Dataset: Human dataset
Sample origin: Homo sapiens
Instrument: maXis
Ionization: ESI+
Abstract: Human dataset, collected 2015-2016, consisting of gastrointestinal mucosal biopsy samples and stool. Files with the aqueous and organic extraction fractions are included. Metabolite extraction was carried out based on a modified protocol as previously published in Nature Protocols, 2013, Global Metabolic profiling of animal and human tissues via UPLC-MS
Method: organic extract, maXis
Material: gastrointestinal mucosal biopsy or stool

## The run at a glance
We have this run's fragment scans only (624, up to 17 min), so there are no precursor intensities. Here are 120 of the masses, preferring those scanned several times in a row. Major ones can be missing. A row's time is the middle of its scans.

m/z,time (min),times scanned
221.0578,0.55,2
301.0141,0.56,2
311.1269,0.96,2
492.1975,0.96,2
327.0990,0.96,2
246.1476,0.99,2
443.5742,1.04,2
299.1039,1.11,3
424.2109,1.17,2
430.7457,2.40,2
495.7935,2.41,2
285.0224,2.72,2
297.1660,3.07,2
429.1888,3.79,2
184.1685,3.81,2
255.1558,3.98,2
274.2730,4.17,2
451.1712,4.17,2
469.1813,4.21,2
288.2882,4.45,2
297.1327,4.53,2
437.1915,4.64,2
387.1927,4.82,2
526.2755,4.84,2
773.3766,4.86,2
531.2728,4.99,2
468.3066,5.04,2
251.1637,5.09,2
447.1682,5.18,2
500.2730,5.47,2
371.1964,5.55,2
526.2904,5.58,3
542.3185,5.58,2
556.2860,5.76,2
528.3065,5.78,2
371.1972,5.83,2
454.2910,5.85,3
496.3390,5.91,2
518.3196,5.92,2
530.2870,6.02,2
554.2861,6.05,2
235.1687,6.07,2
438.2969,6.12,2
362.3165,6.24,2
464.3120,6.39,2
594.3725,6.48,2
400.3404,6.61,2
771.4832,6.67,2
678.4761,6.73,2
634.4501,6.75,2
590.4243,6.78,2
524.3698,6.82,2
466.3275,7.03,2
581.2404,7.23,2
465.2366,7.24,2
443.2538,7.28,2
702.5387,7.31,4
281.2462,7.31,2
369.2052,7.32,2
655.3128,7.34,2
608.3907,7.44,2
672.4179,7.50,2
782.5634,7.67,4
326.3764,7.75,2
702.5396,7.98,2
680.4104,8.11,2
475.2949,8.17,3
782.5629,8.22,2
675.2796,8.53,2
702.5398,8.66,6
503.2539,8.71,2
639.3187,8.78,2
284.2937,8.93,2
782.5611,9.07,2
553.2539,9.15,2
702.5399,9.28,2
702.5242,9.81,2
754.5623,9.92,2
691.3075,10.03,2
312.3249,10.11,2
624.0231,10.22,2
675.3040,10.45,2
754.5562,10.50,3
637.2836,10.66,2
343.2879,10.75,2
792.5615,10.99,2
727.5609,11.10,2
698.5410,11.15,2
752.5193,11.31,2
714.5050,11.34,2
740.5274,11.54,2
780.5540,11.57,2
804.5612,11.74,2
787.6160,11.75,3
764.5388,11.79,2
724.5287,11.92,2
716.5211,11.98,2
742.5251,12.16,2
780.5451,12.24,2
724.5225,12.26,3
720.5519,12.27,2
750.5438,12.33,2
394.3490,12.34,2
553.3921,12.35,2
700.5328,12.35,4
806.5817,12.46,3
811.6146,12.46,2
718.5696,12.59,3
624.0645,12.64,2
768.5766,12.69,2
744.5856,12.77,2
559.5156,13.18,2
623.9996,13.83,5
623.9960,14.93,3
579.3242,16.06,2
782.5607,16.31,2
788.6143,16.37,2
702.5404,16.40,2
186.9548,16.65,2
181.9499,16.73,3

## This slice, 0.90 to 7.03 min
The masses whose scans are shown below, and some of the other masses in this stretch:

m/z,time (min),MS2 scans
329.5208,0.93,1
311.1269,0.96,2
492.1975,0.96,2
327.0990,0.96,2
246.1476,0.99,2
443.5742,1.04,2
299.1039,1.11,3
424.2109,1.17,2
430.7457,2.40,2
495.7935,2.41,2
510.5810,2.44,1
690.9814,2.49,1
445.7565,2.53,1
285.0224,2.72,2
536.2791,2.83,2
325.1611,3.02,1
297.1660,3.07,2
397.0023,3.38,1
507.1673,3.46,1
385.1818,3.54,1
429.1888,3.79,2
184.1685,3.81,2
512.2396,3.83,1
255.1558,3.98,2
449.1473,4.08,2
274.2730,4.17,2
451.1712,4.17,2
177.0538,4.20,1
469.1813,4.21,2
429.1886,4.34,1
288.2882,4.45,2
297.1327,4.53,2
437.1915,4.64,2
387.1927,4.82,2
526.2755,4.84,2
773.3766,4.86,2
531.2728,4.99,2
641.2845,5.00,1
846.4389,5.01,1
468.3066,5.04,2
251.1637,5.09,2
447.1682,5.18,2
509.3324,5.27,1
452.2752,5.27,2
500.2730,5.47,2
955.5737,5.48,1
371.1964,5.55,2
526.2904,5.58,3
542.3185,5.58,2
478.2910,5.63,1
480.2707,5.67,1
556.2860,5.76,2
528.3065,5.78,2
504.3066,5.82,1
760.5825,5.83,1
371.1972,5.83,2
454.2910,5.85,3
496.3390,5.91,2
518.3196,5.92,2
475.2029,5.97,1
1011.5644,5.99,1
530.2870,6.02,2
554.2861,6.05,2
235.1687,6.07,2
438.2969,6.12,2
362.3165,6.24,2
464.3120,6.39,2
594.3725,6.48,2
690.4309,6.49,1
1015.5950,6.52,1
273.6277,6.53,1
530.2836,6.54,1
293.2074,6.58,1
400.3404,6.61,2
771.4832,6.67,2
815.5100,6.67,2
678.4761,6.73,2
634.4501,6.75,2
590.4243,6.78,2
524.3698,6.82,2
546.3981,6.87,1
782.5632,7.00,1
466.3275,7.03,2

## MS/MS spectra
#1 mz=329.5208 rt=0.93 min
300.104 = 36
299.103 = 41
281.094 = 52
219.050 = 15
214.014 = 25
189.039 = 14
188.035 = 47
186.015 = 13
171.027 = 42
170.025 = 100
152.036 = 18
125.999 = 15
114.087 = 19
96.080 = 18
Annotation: Unassigned.

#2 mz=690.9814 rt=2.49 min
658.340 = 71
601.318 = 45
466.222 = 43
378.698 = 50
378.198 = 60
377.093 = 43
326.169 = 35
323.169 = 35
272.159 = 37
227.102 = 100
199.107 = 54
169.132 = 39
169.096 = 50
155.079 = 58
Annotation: No annotation.

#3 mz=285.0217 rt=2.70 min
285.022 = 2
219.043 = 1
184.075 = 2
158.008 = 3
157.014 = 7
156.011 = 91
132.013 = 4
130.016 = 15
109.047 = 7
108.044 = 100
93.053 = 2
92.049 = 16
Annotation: [M+H]+ of C10H9ClN4O2S; best candidate, uncertain: Sulfachloropyridazine, Nc1ccc(S(=O)(=O)Nc2ccc(Cl)nn2)cc1. Class: Benzene and substituted derivatives.
Annotated peaks:
- m/z 92.049 C6H6N+
- m/z 108.044 C6H6NO+
- m/z 130.016 C4H5ClN3+
- m/z 156.011 C6H6NO2S+
- m/z 285.022 precursor
Ranked candidates for C10H9ClN4O2S [M+H]+:
- Sulfachloropyridazine, Nc1ccc(S(=O)(=O)Nc2ccc(Cl)nn2)cc1 (50%)
- Sulfaclozine, Nc1ccc(S(=O)(=O)Nc2cncc(Cl)n2)cc1 (6%)
- not listed (44%)

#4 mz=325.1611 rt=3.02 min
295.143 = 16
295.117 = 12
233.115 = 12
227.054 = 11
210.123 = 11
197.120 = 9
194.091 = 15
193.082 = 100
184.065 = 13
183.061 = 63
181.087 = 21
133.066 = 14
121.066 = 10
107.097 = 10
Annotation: Ion formula probably C15H26NaO6+. A better scan would help confirm this.
Annotated peaks:
- m/z 121.066 C8H9O+
- m/z 181.087 C10H13O3+
- m/z 193.082 C9H14NaO3+
- m/z 295.117 C13H20NaO6+ (C2H6 lost)

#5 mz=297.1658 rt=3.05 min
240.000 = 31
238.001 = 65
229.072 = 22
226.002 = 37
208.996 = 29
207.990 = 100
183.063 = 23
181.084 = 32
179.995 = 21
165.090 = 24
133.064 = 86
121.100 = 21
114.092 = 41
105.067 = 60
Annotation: Small ions: 114.092 C6H12NO+.

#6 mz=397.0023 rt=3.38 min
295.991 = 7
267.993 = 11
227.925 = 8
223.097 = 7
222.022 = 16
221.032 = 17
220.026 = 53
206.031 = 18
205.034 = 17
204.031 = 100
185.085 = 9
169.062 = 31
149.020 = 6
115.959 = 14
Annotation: Not annotated.

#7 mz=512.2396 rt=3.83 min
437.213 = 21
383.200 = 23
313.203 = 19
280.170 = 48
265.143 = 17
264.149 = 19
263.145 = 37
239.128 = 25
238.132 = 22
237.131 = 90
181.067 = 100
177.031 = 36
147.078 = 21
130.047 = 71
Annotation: C24H38N3O7S+; most likely C24H37N3O7S as [M+H]+. No structure assigned. Class: Carboxylic acids and derivatives.
Annotated peaks:
- m/z 181.067 C10H13OS+
- m/z 239.128 C13H19O4+
- m/z 263.145 C16H23OS+
- m/z 264.149 C17H18N3+
- m/z 265.143 C15H21O4+
- m/z 383.200 C19H31N2O4S+
Ranked candidates for C24H37N3O7S [M+H]+:
- CC(C)(C)c1cc(SCC(NC(=O)CCC(N)C(=O)O)C(=O)NCC(=O)O)cc(C(C)(C)C)c1O (in silico) (23%)
- not listed (77%)

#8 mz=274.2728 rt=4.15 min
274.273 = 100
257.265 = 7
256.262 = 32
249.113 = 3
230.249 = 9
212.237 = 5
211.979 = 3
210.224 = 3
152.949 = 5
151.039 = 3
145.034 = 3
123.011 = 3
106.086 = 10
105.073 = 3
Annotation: Ion formula C16H36NO2+; adduct and structure open.
Annotated peaks:
- m/z 106.086 C4H12NO2+
- m/z 212.237 C14H30N+ (C2H6O2 lost)
- m/z 230.249 C14H32NO+ (C2H4O lost)
- m/z 256.262 C16H34NO+ (H2O lost)
- m/z 274.273 precursor
Ranked candidates:
- Palmitic acid, CCCCCCCCCCCCCCCC(=O)O as [M+NH4]+ (26%)
- Lauryldiethanolamine, CCCCCCCCCCCCN(CCO)CCO as [M+H]+ (4%)
- not listed (70%)

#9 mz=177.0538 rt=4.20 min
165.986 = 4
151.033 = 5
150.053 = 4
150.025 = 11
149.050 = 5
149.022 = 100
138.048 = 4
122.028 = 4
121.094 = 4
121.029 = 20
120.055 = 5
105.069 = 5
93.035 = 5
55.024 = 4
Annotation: Ion formula C10H9O3+; adduct and structure open. A better scan would help confirm this.
Annotated peaks:
- m/z 93.035 C6H5O+ (C4H4O2 lost)
- m/z 105.069 C8H9+ (C2O3 lost)
- m/z 121.029 C7H5O2+ (C3H4O lost)
- m/z 149.022 C8H5O3+ (C2H4 lost)
Ranked candidates for C10H10O4 [M+H-H2O]+:
- Monoethyl phthalate, CCOC(=O)c1ccccc1C(=O)O (32%)
- not listed (68%)

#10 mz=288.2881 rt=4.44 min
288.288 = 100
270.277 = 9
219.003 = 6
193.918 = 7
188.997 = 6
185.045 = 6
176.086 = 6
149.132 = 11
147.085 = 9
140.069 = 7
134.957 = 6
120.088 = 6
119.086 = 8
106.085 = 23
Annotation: Ion formula probably C17H38NO2+.

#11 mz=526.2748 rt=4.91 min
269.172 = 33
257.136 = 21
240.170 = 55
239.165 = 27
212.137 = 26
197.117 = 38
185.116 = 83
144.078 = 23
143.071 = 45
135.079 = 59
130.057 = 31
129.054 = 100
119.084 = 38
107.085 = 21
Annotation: Unknown.

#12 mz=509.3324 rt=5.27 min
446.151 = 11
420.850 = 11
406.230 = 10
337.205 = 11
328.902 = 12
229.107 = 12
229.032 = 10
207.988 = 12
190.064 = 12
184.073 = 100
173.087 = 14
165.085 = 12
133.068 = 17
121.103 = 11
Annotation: Ion formula probably C24H50N2O7P+. A better scan would help confirm this.

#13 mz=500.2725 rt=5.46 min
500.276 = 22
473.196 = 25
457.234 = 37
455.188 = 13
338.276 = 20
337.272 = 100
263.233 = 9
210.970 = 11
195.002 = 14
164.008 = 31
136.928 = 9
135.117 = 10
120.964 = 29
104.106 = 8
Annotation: Ion formula C23H44NNaO7P+; adduct and structure open. Class: Glycerophospholipids.
Annotated peaks:
- m/z 104.106 C5H14NO+
- m/z 135.117 C10H15+
- m/z 164.008 C2H8NNaO4P+
- m/z 195.002 C3H9NaO6P+
- m/z 263.233 C16H32NaO+
- m/z 457.234 C21H39NaO7P+ (C2H5N lost)
- m/z 500.276 precursor

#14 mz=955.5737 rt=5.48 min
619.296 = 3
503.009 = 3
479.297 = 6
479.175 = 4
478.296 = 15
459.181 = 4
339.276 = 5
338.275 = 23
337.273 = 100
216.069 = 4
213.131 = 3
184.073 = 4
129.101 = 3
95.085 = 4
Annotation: Ion formula probably C46H89N2O14P2+. Class: Glycerophospholipids.
Annotated peaks:
- m/z 95.085 C7H11+
- m/z 337.273 C21H37O3+

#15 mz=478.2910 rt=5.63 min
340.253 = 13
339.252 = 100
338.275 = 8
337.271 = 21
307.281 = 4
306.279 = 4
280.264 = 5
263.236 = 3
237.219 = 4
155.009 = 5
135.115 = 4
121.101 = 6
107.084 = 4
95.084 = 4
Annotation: Ion formula C23H45NO7P+; adduct and structure open.
Annotated peaks:
- m/z 107.084 C8H11+
- m/z 121.101 C9H13+
- m/z 155.009 C3H8O5P+
- m/z 280.264 C18H34NO+
- m/z 306.279 C20H36NO+
- m/z 337.271 C21H37O3+
- m/z 339.252 C20H35O4+

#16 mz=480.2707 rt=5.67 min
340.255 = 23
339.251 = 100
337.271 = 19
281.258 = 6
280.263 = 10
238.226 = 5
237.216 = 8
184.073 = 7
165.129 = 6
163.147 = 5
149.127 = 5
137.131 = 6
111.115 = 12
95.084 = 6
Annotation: Ion formula probably C22H43NO8P+. Class: Glycerophospholipids.
Annotated peaks:
- m/z 137.131 C10H17+
- m/z 163.147 C12H19+
- m/z 280.263 C18H34NO+
- m/z 337.271 C21H37O3+
- m/z 339.251 C20H35O4+

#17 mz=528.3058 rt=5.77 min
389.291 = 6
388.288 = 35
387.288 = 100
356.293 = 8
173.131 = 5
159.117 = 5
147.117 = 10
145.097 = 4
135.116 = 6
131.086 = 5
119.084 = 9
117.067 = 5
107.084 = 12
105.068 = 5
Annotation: Fragments are those of a lysophosphatidylethanolamine. Mass fits LPE 22:5, C27H46NO7P, as [M+H]+.
Annotated peaks:
- m/z 131.086 C10H11+
- m/z 135.116 C10H15+
- m/z 147.117 C11H15+
- m/z 159.117 C12H15+
- m/z 173.131 C13H17+
- m/z 356.293 C24H38NO+
- m/z 387.288 C25H39O3+

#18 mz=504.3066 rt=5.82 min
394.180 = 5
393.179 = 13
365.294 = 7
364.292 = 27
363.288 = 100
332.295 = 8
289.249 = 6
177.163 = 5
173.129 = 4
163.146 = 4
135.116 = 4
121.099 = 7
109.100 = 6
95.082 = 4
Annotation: Level 3: LPE 20:3 | C25H46NO7P | [M+H]+.
Annotated peaks:
- m/z 109.100 C8H13+
- m/z 135.116 C10H15+
- m/z 177.163 C13H21+
- m/z 332.295 C22H38NO+
- m/z 363.288 C23H39O3+

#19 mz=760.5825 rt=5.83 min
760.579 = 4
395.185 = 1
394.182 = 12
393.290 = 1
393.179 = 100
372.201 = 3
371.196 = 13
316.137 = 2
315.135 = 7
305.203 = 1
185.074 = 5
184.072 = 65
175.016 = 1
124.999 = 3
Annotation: phosphatidylcholine; PC 34:1; C42H82NO8P; [M+H]+.
Annotated peaks:
- m/z 371.196 C19H32O5P+
- m/z 760.579 precursor

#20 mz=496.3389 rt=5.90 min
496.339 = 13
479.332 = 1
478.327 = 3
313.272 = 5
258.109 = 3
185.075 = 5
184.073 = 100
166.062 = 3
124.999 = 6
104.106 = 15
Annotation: Level 3: LPC 16:0 | C24H50NO7P | [M+H]+. Branching and the place of the chain on the backbone are not determined.
Annotated peaks:
- m/z 104.106 C5H14NO+
- m/z 124.999 C2H6O4P+
- m/z 313.272 C19H37O3+
- m/z 496.339 precursor

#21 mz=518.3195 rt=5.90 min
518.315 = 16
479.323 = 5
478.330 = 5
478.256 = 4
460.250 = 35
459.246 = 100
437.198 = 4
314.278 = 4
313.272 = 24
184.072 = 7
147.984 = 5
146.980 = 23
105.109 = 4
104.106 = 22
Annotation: Elutes with scan 20, and together they fit one molecule, C24H50NO7P, as [M+H]+ there and [M+Na]+ here. Lipid LPC 16:0 (C24H50NO7P, [M+Na]+); chains and positions are not fixed.
Annotated peaks:
- m/z 104.106 C5H14NO+
- m/z 146.980 C2H5NaO4P+
- m/z 313.272 C19H37O3+
- m/z 459.246 C21H41NaO7P+ (C3H9N lost)
- m/z 478.330 C24H49NO6P+ (HNaO lost)
- m/z 518.315 precursor

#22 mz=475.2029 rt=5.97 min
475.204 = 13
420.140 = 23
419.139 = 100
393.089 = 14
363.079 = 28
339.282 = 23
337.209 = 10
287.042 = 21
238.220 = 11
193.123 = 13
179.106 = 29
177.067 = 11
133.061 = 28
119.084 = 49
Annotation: Losses from the precursor: C4H8 to 419.139.

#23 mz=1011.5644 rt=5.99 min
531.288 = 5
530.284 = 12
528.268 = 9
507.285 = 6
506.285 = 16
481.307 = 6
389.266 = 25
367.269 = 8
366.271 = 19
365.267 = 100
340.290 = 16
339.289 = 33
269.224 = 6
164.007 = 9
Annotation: Ion formula probably C48H89N2O16P2+. This ion alone may not settle the call.
Annotated peaks:
- m/z 365.267 C22H37O4+

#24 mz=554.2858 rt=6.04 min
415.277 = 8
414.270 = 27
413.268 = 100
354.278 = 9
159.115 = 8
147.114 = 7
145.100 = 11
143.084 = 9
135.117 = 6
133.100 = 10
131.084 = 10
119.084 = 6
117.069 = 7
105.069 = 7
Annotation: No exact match. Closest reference: LPE 22:6 ([M+H]+ 526.2928), shifted by +27.9949 (+CO). (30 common, 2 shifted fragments) That gives C28H44NO8P ([M+H]+). The link is tentative.
Annotated peaks:
- m/z 105.069 C8H9+
- m/z 117.069 C9H9+
- m/z 119.084 C9H11+
- m/z 131.084 C10H11+
- m/z 133.100 C10H13+
- m/z 135.117 C10H15+
- m/z 143.084 C11H11+
- m/z 145.100 C11H13+
- m/z 159.115 C12H15+
- m/z 413.268 C26H37O4+

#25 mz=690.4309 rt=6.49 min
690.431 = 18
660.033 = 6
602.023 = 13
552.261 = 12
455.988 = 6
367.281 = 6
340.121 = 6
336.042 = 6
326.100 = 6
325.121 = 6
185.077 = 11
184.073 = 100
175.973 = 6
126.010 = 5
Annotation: A weak lead: PS 29:2, C35H64NO10P, [M+H]+.
Annotated peaks:
- m/z 175.973 C4H3NO5P+
- m/z 367.281 C22H39O4+
- m/z 690.431 precursor

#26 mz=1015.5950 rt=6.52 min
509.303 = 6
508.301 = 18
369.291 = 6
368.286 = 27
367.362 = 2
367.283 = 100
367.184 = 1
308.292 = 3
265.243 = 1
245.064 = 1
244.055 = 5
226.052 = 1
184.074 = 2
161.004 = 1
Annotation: Ion formula C48H93N2O16P2+; adduct and structure open.
Ranked candidates for C24H46NO8P [2M+H]+:
- CCCCCCCCC=CCCCCCCCC(=O)OCC(COP(=O)(O)OCCN)OC=O (in silico) (13%)
- CCCCCCCCC=CCCCCCCCC(=O)OC(COC=O)COP(=O)(O)OCCN (in silico) (8%)
- not listed (79%)

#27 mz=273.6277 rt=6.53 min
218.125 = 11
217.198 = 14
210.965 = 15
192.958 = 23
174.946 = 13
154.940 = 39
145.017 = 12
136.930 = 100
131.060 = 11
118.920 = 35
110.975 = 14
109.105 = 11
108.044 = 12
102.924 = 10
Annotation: Unassigned.

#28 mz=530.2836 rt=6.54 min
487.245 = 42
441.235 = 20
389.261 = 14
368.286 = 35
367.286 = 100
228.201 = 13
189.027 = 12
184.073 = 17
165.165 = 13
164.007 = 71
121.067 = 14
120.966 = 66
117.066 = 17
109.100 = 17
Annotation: Ion formula C24H46NNaO8P+; adduct and structure open. Class: Glycerophospholipids.
Annotated peaks:
- m/z 109.100 C8H13+
- m/z 164.007 C2H8NNaO4P+
- m/z 165.165 C12H21+
- m/z 189.027 C5H11NaO4P+
- m/z 367.286 C22H39O4+
- m/z 487.245 C22H41NaO8P+ (C2H5N lost)

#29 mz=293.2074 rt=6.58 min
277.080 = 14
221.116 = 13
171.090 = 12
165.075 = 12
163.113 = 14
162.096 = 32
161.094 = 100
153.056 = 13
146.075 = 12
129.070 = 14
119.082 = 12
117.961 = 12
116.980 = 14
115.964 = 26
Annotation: Unknown.

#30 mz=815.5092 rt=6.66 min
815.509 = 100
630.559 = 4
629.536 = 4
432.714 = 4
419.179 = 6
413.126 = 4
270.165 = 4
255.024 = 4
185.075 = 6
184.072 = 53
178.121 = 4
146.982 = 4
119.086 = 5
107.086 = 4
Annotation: Small ions: 119.086 C9H11+, 107.086 C8H11+.

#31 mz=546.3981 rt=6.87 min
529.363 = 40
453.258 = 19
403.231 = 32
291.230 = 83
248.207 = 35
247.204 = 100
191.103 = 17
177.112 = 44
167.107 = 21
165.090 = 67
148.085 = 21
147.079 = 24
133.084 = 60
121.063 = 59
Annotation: C29H56NO8+; most likely C29H52O8 as [M+NH4]+. No structure assigned.
Annotated peaks:
- m/z 165.090 C10H13O2+
- m/z 167.107 C10H15O2+
- m/z 247.204 C17H27O+
- m/z 291.230 C19H31O2+
- m/z 403.231 C20H35O8+
Ranked candidates for C29H52O8 [M+NH4]+:
- CCCCCCCCCc1ccc(OCCOCCOCCOCCOCCOCCOCCO)cc1 (20%)
- CCCCCCC(C)(C)c1ccc(OCCOCCOCCOCCOCCOCCOCCO)cc1 (17%)
- not listed (63%)

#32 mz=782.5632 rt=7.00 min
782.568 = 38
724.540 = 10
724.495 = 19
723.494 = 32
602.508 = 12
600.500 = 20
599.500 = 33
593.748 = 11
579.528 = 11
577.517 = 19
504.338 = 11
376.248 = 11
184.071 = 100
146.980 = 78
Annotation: Ion formula probably C42H82NNaO8P+.
Annotated peaks:
- m/z 504.338 C24H52NNaO6P+
- m/z 723.494 C39H73NaO8P+ (C3H9N lost)
- m/z 782.568 precursor

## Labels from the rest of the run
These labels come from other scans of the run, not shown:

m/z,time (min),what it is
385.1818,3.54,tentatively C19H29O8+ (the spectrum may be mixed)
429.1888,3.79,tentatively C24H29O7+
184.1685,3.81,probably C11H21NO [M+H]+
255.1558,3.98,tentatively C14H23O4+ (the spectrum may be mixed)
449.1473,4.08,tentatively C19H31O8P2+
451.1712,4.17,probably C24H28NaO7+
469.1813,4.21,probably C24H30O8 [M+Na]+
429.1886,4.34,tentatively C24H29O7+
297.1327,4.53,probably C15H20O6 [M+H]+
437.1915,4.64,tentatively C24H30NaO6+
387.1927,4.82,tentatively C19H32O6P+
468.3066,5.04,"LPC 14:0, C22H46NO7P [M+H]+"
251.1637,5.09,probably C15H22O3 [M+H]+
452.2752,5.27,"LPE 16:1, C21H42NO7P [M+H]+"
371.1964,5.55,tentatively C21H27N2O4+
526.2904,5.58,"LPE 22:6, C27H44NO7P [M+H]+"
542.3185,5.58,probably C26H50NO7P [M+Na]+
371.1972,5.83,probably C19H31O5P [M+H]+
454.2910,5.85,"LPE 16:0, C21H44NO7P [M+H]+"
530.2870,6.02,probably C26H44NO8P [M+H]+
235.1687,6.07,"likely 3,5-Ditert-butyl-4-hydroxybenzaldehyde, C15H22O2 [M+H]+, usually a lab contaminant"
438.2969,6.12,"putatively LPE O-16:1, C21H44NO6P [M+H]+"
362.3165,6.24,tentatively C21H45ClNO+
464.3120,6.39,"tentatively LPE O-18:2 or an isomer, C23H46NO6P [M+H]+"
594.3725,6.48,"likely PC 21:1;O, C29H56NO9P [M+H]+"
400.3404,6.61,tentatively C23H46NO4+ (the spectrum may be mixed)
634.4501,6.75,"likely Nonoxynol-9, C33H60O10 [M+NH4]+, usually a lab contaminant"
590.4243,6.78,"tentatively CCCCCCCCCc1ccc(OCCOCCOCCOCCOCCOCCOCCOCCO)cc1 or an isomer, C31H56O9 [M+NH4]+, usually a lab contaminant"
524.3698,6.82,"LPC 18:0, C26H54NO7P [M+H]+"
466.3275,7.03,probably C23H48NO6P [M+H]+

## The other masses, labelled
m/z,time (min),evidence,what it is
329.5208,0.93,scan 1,no label
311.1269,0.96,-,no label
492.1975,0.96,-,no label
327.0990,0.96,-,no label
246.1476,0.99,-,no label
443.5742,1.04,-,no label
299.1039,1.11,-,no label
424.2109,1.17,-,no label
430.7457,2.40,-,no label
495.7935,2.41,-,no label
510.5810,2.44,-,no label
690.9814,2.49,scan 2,no label
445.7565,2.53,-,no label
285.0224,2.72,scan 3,"tentatively Sulfachloropyridazine, C10H9ClN4O2S [M+H]+, often an added standard"
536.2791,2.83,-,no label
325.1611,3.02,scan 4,tentatively C15H26NaO6+
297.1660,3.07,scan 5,no label
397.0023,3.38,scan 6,no label
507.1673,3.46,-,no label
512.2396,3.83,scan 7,probably C24H37N3O7S [M+H]+
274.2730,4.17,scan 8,C16H36NO2+
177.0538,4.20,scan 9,probably C10H9O3+
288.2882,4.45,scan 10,tentatively C17H38NO2+
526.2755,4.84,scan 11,no label
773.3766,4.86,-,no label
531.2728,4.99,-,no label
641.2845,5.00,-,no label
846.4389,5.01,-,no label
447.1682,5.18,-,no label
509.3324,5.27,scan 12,tentatively C24H50N2O7P+
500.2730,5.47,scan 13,C23H44NNaO7P+
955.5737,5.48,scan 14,tentatively C46H89N2O14P2+
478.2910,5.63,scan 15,C23H45NO7P+
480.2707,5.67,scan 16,tentatively C22H43NO8P+
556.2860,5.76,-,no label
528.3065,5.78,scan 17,"LPE 22:5, C27H46NO7P [M+H]+"
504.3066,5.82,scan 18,"LPE 20:3, C25H46NO7P [M+H]+"
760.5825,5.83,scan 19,"PC 34:1, C42H82NO8P [M+H]+"
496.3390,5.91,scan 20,"LPC 16:0, C24H50NO7P [M+H]+"
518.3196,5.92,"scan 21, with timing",probably [M+Na]+ of the molecule that gives 496.3390 (LPC 16:0)
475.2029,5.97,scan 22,no label
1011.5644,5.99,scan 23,tentatively C48H89N2O16P2+
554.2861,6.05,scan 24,probably C28H44NO8P [M+H]+
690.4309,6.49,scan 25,"tentatively PS 29:2, C35H64NO10P [M+H]+"
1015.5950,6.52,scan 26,C48H93N2O16P2+
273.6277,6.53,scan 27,no label
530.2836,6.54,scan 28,C24H46NNaO8P+
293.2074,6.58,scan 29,no label
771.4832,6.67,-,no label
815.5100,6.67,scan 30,no label
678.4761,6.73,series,"likely a PEG-type polymer or detergent, in a series with steps of C2H4O"
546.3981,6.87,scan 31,"probably C29H52O8 [M+NH4]+, in a PEG-type series, so probably a contaminant"
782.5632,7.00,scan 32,tentatively C42H82NNaO8P+

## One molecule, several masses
- At 5.91 min, 2 masses probably come from one molecule, LPC 16:0 (C24H50NO7P): 496.3390 [M+H]+ and 518.3196 [M+Na]+.